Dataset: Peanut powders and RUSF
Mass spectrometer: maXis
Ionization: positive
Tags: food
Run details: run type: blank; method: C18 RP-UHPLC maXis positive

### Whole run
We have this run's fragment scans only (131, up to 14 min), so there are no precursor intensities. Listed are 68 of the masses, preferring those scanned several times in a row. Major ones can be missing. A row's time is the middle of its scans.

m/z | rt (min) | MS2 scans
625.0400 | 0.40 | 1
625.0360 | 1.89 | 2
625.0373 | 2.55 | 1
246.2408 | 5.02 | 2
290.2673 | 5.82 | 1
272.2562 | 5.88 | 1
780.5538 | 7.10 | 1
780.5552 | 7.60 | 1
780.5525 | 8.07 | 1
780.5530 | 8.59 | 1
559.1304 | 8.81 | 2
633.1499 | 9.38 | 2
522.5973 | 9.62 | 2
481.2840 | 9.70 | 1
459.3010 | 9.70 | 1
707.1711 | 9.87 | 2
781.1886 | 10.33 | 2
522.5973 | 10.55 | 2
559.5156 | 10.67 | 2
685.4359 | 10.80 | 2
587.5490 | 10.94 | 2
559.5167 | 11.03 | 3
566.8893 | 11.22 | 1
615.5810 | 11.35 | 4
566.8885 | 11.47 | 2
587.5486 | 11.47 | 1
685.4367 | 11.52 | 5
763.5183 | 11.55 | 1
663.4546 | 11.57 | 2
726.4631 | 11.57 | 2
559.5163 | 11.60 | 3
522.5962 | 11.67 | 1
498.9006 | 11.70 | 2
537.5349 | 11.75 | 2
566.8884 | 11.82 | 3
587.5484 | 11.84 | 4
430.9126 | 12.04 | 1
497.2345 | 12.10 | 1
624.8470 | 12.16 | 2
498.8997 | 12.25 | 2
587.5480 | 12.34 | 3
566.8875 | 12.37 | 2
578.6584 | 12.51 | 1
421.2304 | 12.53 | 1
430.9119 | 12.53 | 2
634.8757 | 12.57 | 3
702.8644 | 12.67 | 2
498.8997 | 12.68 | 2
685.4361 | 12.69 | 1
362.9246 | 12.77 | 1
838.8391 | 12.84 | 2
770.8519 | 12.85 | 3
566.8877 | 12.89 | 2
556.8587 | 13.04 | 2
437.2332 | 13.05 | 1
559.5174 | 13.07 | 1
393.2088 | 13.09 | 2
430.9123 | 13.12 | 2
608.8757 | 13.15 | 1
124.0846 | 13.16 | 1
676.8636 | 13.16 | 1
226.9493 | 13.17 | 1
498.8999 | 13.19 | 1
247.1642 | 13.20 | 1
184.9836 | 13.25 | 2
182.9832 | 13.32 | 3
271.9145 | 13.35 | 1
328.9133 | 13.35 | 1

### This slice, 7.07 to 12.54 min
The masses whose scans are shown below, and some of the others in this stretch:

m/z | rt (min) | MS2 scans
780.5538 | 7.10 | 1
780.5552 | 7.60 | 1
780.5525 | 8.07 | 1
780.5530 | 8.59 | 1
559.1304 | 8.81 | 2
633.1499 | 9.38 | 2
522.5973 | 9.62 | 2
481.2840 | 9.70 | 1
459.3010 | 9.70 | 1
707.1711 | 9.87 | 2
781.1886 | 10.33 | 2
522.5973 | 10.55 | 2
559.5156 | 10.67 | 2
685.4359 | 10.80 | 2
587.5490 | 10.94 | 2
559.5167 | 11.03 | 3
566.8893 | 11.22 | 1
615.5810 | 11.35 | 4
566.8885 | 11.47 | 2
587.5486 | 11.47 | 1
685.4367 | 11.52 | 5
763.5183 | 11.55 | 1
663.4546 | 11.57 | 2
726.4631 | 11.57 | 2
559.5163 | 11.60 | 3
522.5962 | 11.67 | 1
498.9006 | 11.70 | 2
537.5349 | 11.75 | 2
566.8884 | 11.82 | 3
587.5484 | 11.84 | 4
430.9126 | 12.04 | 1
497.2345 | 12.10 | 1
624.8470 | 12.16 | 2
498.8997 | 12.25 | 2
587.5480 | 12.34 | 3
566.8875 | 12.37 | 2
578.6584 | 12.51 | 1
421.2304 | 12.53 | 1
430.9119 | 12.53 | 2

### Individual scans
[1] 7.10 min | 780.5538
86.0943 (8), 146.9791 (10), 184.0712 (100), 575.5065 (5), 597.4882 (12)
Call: Tentative composition C44H79NO8P+. The call may need more than this one scan.

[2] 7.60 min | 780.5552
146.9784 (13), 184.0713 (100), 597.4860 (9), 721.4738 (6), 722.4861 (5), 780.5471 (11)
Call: Tentative composition C42H80NNaO8P+. Confidence 0.62. Likely class: Glycerophospholipids.
Peak formulas, by exact mass:
  m/z 721.4738 C39H71NaO8P+ loss of C3H9N
  m/z 780.5471 precursor

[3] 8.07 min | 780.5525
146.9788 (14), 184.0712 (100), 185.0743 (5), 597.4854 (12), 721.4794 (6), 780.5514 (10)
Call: Tentative composition C42H80NNaO8P+. Confidence 0.62. Likely class: Glycerophospholipids.
Peak formulas, by exact mass:
  m/z 721.4794 C39H71NaO8P+ loss of C3H9N
  m/z 780.5514 precursor

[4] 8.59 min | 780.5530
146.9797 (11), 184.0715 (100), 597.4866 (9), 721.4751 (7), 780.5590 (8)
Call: Tentative composition C42H80NNaO8P+. Confidence 0.62. Likely class: Glycerophospholipids.
Peak formulas, by exact mass:
  m/z 721.4751 C39H71NaO8P+ loss of C3H9N
  m/z 780.5590 precursor

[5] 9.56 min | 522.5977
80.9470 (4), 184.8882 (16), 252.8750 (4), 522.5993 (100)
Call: Ion formula C36H76N+; adduct and structure open.

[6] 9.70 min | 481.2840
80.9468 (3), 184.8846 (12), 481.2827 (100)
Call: Ion formula C28H43NaO3P+; adduct and structure open. This ion alone may not settle the call.

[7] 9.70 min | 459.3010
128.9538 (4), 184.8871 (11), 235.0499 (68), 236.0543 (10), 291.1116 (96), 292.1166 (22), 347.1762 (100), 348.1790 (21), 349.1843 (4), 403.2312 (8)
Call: Tentative formulas, best first: C30H39N2O2+ 0.31. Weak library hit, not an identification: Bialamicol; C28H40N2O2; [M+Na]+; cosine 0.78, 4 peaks.

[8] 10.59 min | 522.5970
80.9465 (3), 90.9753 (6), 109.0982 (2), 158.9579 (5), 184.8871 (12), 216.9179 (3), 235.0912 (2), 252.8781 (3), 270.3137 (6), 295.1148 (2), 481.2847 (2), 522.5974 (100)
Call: Likely inorganic or metal-containing ion. Confidence 0.80.

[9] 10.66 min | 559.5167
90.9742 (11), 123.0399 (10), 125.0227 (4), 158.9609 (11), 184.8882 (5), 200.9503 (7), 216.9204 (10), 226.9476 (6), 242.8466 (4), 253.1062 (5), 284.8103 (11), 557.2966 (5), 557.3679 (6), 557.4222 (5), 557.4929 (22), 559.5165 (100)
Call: Likely inorganic or metal-containing ion. Confidence 0.80.

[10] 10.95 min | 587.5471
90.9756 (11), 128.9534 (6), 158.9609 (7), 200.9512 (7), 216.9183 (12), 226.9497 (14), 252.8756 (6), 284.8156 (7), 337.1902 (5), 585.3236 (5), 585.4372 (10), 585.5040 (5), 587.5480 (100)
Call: Likely inorganic or metal-containing ion. A better scan would help confirm this. Confidence 0.78.

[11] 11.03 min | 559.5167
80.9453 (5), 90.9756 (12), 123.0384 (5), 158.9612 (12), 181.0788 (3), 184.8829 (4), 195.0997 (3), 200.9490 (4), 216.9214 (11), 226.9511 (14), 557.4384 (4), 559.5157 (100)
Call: Likely inorganic or metal-containing ion. Confidence 0.80.

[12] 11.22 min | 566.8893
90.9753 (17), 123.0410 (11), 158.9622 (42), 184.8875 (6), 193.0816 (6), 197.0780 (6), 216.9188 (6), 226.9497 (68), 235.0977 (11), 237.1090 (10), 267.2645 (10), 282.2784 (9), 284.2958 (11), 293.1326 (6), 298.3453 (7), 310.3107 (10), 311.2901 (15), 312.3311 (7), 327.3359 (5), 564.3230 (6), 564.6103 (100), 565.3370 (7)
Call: Likely salt cluster ion. Confidence 0.80.

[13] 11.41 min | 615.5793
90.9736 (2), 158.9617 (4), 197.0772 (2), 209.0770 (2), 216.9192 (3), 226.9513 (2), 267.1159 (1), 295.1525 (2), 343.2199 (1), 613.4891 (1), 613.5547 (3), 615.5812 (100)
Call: Likely inorganic or metal-containing ion. A better scan would help confirm this. Confidence 0.78.

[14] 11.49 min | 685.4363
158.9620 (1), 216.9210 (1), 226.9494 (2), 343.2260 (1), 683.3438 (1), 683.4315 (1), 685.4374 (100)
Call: Ion formula C42H63NaO4P+; adduct and structure open. This ion alone may not settle the call.

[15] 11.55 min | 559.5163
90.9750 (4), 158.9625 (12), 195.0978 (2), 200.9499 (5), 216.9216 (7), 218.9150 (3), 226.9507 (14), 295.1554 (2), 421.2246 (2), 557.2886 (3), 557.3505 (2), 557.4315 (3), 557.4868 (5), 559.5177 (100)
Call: Likely inorganic or metal-containing ion. Confidence 0.80.

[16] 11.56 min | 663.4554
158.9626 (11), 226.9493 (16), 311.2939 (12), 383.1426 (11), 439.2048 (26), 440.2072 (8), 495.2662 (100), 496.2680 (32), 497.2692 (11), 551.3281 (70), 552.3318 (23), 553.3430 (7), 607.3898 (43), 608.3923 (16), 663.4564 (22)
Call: Putatively Tris(2,4-di-tert-butylphenyl)phosphate (C42H63O4P, [M+H]+): CC(C)(C)c1ccc(OP(=O)(Oc2ccc(C(C)(C)C)cc2C(C)(C)C)Oc2ccc(C(C)(C)C)cc2C(C)(C)C)c(C(C)(C)C)c1.
Peak formulas, by exact mass:
  m/z 383.1426 C22H24O4P+
  m/z 439.2048 C26H32O4P+
  m/z 495.2662 C30H40O4P+
  m/z 551.3281 C34H48O4P+
  m/z 607.3898 C38H56O4P+ loss of C4H8
  m/z 663.4564 precursor

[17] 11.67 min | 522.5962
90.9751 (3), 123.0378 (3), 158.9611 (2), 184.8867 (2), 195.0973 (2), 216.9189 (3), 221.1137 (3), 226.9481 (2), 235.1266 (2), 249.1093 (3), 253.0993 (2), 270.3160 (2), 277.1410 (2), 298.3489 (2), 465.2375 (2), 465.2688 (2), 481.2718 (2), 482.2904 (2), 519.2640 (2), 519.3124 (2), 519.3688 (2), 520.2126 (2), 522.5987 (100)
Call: Tentative composition C36H76N+.

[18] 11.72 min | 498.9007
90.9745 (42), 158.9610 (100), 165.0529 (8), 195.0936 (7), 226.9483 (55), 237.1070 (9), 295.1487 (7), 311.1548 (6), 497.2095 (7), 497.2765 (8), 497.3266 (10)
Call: Likely salt cluster ion. Confidence 0.96.

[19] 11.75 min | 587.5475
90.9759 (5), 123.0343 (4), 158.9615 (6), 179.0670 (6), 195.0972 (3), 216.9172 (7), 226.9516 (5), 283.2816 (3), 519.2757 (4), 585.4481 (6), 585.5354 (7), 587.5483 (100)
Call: Likely inorganic or metal-containing ion. A better scan would help confirm this. Confidence 0.78.

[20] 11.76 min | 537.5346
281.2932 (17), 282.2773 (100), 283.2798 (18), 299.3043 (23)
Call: [M+H]+ of C34H68N2O2; a weak lead is N-[2-(hexadecanoylamino)ethyl]hexadecanamide, CCCCCCCCCCCCCCCC(=O)NCCNC(=O)CCCCCCCCCCCCCCC or something close to it. Confidence 0.68. Likely class: Fatty Acyls.
Peak formulas, by exact mass:
  m/z 281.2932 C18H37N2+
  m/z 282.2773 C18H36NO+
  m/z 299.3043 C18H39N2O+

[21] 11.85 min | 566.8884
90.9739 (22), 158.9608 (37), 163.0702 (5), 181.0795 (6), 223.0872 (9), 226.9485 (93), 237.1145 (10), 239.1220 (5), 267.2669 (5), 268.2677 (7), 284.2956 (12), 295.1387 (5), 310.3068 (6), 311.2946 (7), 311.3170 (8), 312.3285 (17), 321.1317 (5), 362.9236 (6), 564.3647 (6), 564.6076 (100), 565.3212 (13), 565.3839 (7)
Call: Likely salt cluster ion. Confidence 0.80.

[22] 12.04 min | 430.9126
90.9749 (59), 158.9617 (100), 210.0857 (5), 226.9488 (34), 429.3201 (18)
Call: Likely salt cluster ion. Confidence 0.80.

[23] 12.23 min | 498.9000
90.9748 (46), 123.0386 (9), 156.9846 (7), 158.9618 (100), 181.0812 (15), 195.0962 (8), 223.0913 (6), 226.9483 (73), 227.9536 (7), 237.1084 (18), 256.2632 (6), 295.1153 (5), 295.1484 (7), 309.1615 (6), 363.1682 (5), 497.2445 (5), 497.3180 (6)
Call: Likely salt cluster ion. Confidence 0.64.

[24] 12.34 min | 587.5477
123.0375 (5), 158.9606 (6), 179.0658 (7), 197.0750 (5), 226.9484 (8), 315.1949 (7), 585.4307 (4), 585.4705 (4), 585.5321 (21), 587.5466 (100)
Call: Likely inorganic or metal-containing ion. A better scan would help confirm this. Confidence 0.78.

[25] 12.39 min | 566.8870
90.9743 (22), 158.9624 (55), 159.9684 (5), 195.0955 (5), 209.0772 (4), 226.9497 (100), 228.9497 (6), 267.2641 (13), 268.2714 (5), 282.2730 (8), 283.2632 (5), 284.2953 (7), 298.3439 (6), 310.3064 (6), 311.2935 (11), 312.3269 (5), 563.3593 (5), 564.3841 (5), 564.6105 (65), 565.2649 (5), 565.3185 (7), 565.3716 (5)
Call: Likely salt cluster ion. Confidence 0.80.

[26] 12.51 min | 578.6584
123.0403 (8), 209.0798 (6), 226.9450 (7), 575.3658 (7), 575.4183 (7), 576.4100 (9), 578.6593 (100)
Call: Likely inorganic or metal-containing ion. A better scan would help confirm this. Confidence 0.75.

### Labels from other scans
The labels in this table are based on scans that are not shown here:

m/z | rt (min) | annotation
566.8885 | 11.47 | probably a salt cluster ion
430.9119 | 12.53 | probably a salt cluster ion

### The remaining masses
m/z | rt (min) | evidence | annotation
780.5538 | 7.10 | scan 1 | tentatively C44H79NO8P+
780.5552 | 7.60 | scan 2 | tentatively C42H80NNaO8P+
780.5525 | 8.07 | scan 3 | tentatively C42H80NNaO8P+
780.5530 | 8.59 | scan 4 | tentatively C42H80NNaO8P+
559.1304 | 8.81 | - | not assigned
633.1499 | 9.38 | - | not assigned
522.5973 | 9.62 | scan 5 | probably C36H76N+
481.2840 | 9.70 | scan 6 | probably C28H43NaO3P+
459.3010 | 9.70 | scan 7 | not assigned
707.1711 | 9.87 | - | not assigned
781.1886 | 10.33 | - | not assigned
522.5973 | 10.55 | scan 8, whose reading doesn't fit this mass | not assigned
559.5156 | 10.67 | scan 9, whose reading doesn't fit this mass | not assigned
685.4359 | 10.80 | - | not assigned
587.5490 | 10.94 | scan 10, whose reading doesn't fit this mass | not assigned
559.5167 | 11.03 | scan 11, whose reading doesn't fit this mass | not assigned
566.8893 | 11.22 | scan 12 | probably a salt cluster ion
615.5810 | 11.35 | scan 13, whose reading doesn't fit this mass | not assigned
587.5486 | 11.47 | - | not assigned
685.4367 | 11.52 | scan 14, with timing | probably [M+Na]+ of the molecule that gives 663.4546 (putatively Tris(2,4-di-tert-butylphenyl)phosphate), usually a lab contaminant
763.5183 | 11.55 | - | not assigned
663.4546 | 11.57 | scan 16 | putatively Tris(2,4-di-tert-butylphenyl)phosphate, C42H63O4P [M+H]+, usually a lab contaminant
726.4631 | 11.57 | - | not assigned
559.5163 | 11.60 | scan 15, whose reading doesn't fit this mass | not assigned
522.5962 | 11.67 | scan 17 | tentatively C36H76N+
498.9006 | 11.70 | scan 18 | probably a salt cluster ion
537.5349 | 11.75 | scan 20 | tentatively N-[2-(hexadecanoylamino)ethyl]hexadecanamide or an isomer, C34H68N2O2 [M+H]+, usually a lab contaminant
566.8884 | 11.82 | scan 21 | probably a salt cluster ion
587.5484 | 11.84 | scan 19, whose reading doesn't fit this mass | not assigned
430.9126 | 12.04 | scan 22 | probably a salt cluster ion
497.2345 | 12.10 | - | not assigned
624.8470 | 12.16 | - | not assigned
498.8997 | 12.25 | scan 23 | probably a salt cluster ion
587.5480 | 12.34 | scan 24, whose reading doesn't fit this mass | not assigned
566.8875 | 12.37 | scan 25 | probably a salt cluster ion
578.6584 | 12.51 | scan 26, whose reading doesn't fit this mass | not assigned
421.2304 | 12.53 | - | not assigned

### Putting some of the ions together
- At 11.57 min, 2 masses probably come from one molecule, putatively Tris(2,4-di-tert-butylphenyl)phosphate (C42H63O4P), usually a lab contaminant: 663.4546 [M+H]+ and 685.4367 [M+Na]+.